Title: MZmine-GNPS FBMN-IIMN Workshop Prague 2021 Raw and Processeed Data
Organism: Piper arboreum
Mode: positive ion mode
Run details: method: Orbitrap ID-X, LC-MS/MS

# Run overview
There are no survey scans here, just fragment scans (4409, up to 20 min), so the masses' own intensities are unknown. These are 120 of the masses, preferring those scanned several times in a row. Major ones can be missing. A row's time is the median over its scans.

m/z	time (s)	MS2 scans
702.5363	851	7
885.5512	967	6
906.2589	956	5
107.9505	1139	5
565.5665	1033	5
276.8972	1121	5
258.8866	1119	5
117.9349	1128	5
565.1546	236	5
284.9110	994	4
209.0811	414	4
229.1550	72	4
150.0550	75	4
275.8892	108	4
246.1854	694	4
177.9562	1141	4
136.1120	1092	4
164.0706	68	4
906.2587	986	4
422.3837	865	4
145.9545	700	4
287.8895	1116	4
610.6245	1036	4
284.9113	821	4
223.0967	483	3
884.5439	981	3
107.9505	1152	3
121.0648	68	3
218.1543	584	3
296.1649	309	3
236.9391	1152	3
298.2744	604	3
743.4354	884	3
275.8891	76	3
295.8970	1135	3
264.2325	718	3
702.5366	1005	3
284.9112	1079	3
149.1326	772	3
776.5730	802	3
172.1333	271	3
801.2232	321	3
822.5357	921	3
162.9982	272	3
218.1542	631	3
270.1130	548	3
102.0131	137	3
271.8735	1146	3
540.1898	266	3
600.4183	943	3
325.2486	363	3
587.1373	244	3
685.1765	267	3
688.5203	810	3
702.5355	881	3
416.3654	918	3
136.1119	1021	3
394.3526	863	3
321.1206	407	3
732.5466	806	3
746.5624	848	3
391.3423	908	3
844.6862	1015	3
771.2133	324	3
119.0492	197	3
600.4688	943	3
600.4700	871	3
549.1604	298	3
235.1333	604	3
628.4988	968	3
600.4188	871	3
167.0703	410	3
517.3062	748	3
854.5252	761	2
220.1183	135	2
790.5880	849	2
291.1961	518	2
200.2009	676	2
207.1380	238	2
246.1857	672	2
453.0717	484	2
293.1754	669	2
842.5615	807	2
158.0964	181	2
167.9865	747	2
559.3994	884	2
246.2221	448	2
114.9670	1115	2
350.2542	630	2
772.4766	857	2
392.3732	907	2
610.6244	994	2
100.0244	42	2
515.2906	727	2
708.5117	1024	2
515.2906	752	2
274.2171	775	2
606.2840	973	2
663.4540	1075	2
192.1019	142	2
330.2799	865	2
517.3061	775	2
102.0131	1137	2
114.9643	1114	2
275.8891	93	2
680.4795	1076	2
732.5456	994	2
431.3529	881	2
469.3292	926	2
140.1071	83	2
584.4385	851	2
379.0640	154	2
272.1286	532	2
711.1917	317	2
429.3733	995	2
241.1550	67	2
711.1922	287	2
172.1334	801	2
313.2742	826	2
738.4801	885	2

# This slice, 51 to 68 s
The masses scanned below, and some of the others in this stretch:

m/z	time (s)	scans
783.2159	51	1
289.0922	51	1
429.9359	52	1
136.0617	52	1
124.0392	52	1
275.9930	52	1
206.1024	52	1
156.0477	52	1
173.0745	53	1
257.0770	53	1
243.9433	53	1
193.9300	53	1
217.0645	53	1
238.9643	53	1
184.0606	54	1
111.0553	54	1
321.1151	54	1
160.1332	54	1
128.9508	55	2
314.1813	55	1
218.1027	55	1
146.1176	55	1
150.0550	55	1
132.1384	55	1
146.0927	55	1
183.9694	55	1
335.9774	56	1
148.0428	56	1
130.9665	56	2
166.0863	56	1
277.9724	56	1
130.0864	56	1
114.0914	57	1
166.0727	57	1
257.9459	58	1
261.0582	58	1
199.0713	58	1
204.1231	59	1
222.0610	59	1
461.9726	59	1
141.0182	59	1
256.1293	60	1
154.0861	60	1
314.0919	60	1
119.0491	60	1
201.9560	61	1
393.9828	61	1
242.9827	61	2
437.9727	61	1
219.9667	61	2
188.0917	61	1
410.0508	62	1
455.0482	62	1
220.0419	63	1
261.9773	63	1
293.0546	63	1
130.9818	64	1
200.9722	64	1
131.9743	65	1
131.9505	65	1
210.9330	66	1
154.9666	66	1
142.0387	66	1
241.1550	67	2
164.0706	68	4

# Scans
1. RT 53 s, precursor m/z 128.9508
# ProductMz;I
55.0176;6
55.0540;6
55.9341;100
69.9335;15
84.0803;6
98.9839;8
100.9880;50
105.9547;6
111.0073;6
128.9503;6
Probably not a sample metabolite as such: iron adduct ion, FeC2H3NO2+.

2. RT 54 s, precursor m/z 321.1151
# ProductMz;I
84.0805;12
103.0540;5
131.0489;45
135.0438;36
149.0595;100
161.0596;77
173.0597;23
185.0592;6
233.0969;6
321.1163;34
The ion at 161.0596 would be the monomer if this is a proton-bound dimer. Low-mass fragments fit 103.0540 C8H7+, 84.0805 C5H10N+.

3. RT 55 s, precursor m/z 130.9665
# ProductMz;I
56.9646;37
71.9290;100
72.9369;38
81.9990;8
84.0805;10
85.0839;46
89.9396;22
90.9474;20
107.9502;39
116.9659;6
Reads as inorganic or metal-containing ion.

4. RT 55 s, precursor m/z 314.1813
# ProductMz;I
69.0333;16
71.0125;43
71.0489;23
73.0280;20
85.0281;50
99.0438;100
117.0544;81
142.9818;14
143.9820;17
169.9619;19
Tentative formulas, best first: C12H28NO8+ 0.49. Low-mass fragments fit 99.0438 C5H7O2+, 85.0281 C4H5O2+, 73.0280 C3H5O2+, 71.0489 C4H7O+, 71.0125 C3H3O2+, 69.0333 C4H5O+.

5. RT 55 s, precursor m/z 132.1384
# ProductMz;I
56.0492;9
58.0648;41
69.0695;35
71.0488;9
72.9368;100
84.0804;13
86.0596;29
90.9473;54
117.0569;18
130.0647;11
Ion formula probably C7H18NO+. Some main peaks are unassigned, so the spectrum may be mixed.

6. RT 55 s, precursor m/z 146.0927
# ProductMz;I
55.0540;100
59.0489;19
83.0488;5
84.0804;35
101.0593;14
Likely formula C5H11N3O2 ([M+H]+, ion C5H12N3O2+).
Fragment ions:
- 55.0540 C4H7+
- 59.0489 C3H7O+

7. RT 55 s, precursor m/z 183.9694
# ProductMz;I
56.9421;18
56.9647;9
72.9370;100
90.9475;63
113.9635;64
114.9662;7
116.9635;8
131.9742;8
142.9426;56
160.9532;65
Reads as inorganic or metal-containing ion.

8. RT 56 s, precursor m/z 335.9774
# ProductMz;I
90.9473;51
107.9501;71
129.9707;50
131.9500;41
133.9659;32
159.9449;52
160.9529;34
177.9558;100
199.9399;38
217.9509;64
Reads as inorganic or metal-containing ion.

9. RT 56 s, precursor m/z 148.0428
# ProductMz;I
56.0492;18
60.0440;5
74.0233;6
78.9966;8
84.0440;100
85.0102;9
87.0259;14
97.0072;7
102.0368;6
Ion formula C5H10NO2S+; adduct and structure open.
Fragment ions:
- 56.0492 C3H6N+
- 60.0440 C2H6NO+
- 74.0233 C2H4NO2+
- 84.0440 C4H6NO+
- 85.0102 C4H5S+
- 87.0259 C4H7S+
- 102.0368 C4H8NS+

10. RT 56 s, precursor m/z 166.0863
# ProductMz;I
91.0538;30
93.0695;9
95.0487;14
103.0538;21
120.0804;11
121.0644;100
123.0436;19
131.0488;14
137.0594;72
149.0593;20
Tentatively Norsalsolinol, Oc1cc2c(cc1O)CNCC2 (C9H11NO2, [M+H]+). Likely class: Tetrahydroisoquinolines.
Fragment ions:
- 91.0538 C7H7+
- 93.0695 C7H9+
- 95.0487 C6H7O+
- 103.0538 C8H7+
- 120.0804 C8H10N+
- 121.0644 C8H9O+
- 123.0436 C7H7O2+
- 131.0488 C9H7O+
- 137.0594 C8H9O2+
- 149.0593 C9H9O2+
Candidates for C9H11NO2 [M+H]+, with the chance of each:
- 0.61 Norsalsolinol, Oc1cc2c(cc1O)CNCC2
- 0.07 5-methyl-2,3-dihydro-1H-isoindole-4,6-diol, Cc1c(O)cc2c(c1O)CNC2
- 0.07 3-(azetidin-3-yl)benzene-1,2-diol, Oc1cccc(C2CNC2)c1O
- 0.04 1,2,3,4-tetrahydroisoquinoline-7,8-diol, Oc1ccc2c(c1O)CNCC2
- 0.21 not listed

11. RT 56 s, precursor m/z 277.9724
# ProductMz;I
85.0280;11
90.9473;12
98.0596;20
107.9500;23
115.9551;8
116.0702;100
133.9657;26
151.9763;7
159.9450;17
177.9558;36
Reads as inorganic or metal-containing ion.

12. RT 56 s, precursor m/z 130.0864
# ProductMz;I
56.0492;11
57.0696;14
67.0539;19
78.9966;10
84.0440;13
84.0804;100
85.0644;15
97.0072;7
Likely formula C6H11NO2 ([M+H]+, ion C6H12NO2+).
Fragment ions:
- 56.0492 C3H6N+
- 57.0696 C4H9+
- 67.0539 C5H7+
- 84.0440 C4H6NO+
- 84.0804 C5H10N+
- 85.0644 C5H9O+
Candidates for C6H11NO2 [M+H]+, with the chance of each:
- 0.08 cycloleucine, NC1(C(=O)O)CCCC1
- 0.04 Pipecolic acid, O=C(O)C1CCCCN1
- 0.88 not listed

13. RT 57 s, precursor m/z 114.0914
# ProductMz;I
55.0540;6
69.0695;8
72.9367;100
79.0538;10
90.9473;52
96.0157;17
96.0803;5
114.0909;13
Ion formula C6H12NO+; adduct and structure open. Some main peaks are unassigned, so the spectrum may be mixed.

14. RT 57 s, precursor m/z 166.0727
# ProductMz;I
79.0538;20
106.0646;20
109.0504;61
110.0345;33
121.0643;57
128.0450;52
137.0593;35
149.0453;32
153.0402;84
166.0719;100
Likely formula C6H7N5O ([M+H]+, ion C6H8N5O+).

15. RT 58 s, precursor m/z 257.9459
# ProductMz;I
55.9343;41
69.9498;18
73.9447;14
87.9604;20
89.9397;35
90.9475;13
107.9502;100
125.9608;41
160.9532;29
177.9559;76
Reads as inorganic or metal-containing ion.

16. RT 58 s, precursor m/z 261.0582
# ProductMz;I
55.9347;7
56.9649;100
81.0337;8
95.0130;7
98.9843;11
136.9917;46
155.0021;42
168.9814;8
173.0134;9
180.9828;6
Low-mass fragments fit 95.0130 C5H3O2+, 81.0337 C5H5O+.

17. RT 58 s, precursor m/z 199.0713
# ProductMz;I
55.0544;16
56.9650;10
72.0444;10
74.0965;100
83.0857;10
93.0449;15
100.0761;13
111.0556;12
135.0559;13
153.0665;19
Ion formula probably C8H11N2O4+. Some main peaks are unassigned, so the spectrum may be mixed.

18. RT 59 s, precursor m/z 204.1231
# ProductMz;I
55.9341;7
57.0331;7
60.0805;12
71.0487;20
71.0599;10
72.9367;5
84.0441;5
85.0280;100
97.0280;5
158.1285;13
Ion formula C9H18NO4+; adduct and structure open.
Fragment ions:
- 57.0331 C3H5O+
- 60.0805 C3H10N+
- 71.0487 C4H7O+
- 84.0441 C4H6NO+
- 85.0280 C4H5O2+
- 97.0280 C5H5O2+

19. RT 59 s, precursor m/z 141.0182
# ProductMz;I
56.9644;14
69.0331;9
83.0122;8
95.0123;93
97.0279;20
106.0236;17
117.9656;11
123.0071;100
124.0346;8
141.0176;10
Likely formula C6H4O4 ([M+H]+, ion C6H5O4+).
Fragment ions:
- 69.0331 C4H5O+
- 83.0122 C4H3O2+
- 95.0123 C5H3O2+
- 97.0279 C5H5O2+
- 141.0176 precursor

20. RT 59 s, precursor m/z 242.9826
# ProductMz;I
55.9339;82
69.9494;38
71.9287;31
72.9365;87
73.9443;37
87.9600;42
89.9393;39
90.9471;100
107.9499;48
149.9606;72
Reads as inorganic or metal-containing ion.

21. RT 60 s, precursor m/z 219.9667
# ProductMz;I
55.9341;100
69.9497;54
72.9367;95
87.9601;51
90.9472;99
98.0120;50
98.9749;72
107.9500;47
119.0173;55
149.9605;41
Reads as inorganic or metal-containing ion.

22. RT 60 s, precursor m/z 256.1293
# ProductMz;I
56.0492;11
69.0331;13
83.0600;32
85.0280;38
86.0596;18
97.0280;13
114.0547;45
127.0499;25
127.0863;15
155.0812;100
Likely formula C11H17N3O4 ([M+H]+, ion C11H18N3O4+). Likely class: Carboxylic acids and derivatives.
Fragment ions:
- 56.0492 C3H6N+
- 69.0331 C4H5O+
- 83.0600 C4H7N2+
- 85.0280 C4H5O2+
- 86.0596 C4H8NO+
- 97.0280 C5H5O2+
- 114.0547 C5H8NO2+
- 127.0499 C5H7N2O2+
- 127.0863 C6H11N2O+
- 155.0812 C7H11N2O2+

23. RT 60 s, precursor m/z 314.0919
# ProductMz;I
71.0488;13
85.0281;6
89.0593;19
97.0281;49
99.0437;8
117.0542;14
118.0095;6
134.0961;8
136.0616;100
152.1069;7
[M+H]+ of C11H15N5O4S; a weak lead is 5'-Deoxy-5'-(methylsulfinyl)adenosine, C[S+]([O-])CC1OC(n2cnc3c(N)ncnc32)C(O)C1O or something close to it.
Fragment ions:
- 71.0488 C4H7O+
- 85.0281 C4H5O2+
- 89.0593 C4H9O2+
- 97.0281 C5H5O2+
- 99.0437 C5H7O2+
- 117.0542 C5H9O3+
- 134.0961 C9H12N+
- 136.0616 C5H6N5+
- 152.1069 C9H14NO+
Candidates for C11H15N5O4S [M+H]+, with the chance of each:
- 0.18 5'-Deoxy-5'-(methylsulfinyl)adenosine, C[S+]([O-])CC1OC(n2cnc3c(N)ncnc32)C(O)C1O
- 0.82 not listed

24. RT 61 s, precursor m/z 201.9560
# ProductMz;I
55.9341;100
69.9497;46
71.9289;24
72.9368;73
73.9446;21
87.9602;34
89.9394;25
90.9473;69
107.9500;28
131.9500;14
Reads as inorganic or metal-containing ion.

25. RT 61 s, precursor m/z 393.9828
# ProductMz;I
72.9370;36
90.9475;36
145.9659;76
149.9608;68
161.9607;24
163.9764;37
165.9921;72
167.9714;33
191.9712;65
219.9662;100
Reads as inorganic or metal-containing ion.

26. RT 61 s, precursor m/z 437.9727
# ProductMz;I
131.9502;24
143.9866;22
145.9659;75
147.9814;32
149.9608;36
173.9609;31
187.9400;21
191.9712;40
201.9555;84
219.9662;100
Reads as inorganic or metal-containing ion.

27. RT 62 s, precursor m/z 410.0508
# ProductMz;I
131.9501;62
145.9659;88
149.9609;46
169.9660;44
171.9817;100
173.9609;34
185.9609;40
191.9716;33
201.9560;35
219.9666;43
Reads as inorganic or metal-containing ion.

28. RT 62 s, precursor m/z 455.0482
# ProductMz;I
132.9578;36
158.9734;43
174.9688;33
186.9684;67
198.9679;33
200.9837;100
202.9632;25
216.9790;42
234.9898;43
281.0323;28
Reads as inorganic or metal-containing ion.

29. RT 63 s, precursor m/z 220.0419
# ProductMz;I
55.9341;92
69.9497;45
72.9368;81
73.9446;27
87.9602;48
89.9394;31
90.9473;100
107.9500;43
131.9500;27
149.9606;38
Reads as inorganic or metal-containing ion.

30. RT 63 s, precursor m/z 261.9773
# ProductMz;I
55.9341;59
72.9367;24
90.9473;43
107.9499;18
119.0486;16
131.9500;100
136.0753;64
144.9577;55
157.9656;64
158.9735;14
Reads as inorganic or metal-containing ion.

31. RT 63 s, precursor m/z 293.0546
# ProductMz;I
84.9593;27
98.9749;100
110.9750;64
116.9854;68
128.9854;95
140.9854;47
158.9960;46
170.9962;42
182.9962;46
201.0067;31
Probably not a sample metabolite as such: calcium adduct ion, CaC9H17O8+.

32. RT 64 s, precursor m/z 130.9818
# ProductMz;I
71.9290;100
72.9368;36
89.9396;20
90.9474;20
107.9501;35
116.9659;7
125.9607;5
Reads as inorganic or metal-containing ion.

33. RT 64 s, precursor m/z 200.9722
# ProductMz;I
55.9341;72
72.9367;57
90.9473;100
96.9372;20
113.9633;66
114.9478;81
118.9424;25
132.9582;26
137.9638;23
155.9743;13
Reads as inorganic or metal-containing ion.

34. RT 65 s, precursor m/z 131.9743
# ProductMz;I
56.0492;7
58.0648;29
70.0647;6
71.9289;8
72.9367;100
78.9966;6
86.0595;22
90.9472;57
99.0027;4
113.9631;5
Reads as inorganic or metal-containing ion.

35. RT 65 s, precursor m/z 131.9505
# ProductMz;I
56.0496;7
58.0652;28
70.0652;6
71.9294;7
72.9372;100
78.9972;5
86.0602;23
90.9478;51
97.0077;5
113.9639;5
Probably not a sample metabolite as such: iron adduct ion, FeC2H4O3+.

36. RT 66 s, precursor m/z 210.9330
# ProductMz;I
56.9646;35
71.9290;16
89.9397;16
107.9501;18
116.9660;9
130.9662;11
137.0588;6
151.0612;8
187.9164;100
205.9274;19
Reads as inorganic or metal-containing ion.

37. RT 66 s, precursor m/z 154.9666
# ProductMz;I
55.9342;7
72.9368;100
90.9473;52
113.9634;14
Reads as inorganic or metal-containing ion.

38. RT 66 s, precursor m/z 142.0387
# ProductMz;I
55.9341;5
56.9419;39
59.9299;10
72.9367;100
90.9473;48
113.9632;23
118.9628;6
Reads as inorganic or metal-containing ion.

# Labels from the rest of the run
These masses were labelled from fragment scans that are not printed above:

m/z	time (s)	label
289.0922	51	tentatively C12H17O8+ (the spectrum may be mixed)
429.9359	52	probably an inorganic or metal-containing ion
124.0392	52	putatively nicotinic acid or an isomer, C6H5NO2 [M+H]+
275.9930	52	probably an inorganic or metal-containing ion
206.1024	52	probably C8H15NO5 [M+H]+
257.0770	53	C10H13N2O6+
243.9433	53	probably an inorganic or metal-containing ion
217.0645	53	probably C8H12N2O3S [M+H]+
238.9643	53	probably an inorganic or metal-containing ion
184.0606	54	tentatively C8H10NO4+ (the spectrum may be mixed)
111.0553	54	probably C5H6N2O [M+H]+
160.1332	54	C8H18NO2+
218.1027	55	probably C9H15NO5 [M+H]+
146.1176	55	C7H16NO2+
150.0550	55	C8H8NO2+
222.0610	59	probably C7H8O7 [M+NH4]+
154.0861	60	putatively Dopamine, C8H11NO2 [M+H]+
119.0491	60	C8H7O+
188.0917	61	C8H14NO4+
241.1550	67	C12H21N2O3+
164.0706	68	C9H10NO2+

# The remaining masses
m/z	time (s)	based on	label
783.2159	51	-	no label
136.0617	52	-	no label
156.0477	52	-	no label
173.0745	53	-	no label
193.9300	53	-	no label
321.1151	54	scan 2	no label
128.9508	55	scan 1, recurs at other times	probably an iron adduct ion (perhaps background, or a peak's tail)
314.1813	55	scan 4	no label
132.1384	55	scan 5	tentatively C7H18NO+ (the spectrum may be mixed)
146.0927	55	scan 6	probably C5H11N3O2 [M+H]+
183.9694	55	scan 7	probably an inorganic or metal-containing ion
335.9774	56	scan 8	probably an inorganic or metal-containing ion
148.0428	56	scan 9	C5H10NO2S+
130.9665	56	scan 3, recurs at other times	probably an inorganic or metal-containing ion (perhaps background, or a peak's tail)
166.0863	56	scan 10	tentatively Norsalsolinol, C9H11NO2 [M+H]+
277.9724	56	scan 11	probably an inorganic or metal-containing ion
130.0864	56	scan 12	probably C6H11NO2 [M+H]+
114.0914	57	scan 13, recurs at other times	probably C6H12NO+ (the spectrum may be mixed) (perhaps background, or a peak's tail)
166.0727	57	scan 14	probably C6H7N5O [M+H]+
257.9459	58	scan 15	probably an inorganic or metal-containing ion
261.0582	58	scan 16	no label
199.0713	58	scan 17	tentatively C8H11N2O4+ (the spectrum may be mixed)
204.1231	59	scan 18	C9H18NO4+
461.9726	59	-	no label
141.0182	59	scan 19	probably C6H4O4 [M+H]+
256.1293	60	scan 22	probably C11H17N3O4 [M+H]+
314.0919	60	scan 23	tentatively 5'-Deoxy-5'-(methylsulfinyl)adenosine or an isomer, C11H15N5O4S [M+H]+
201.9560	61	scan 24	probably an inorganic or metal-containing ion
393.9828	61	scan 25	probably an inorganic or metal-containing ion
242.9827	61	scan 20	probably an inorganic or metal-containing ion
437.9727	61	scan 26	probably an inorganic or metal-containing ion
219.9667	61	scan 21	probably an inorganic or metal-containing ion
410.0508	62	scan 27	probably an inorganic or metal-containing ion
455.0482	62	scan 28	probably an inorganic or metal-containing ion
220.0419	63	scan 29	probably an inorganic or metal-containing ion
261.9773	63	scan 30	probably an inorganic or metal-containing ion
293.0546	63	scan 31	probably a calcium adduct ion
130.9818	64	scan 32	probably an inorganic or metal-containing ion
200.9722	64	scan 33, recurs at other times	probably an inorganic or metal-containing ion (perhaps background, or a peak's tail)
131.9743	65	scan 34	probably an inorganic or metal-containing ion
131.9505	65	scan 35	probably an iron adduct ion
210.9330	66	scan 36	probably an inorganic or metal-containing ion
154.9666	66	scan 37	probably an inorganic or metal-containing ion
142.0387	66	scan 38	probably an inorganic or metal-containing ion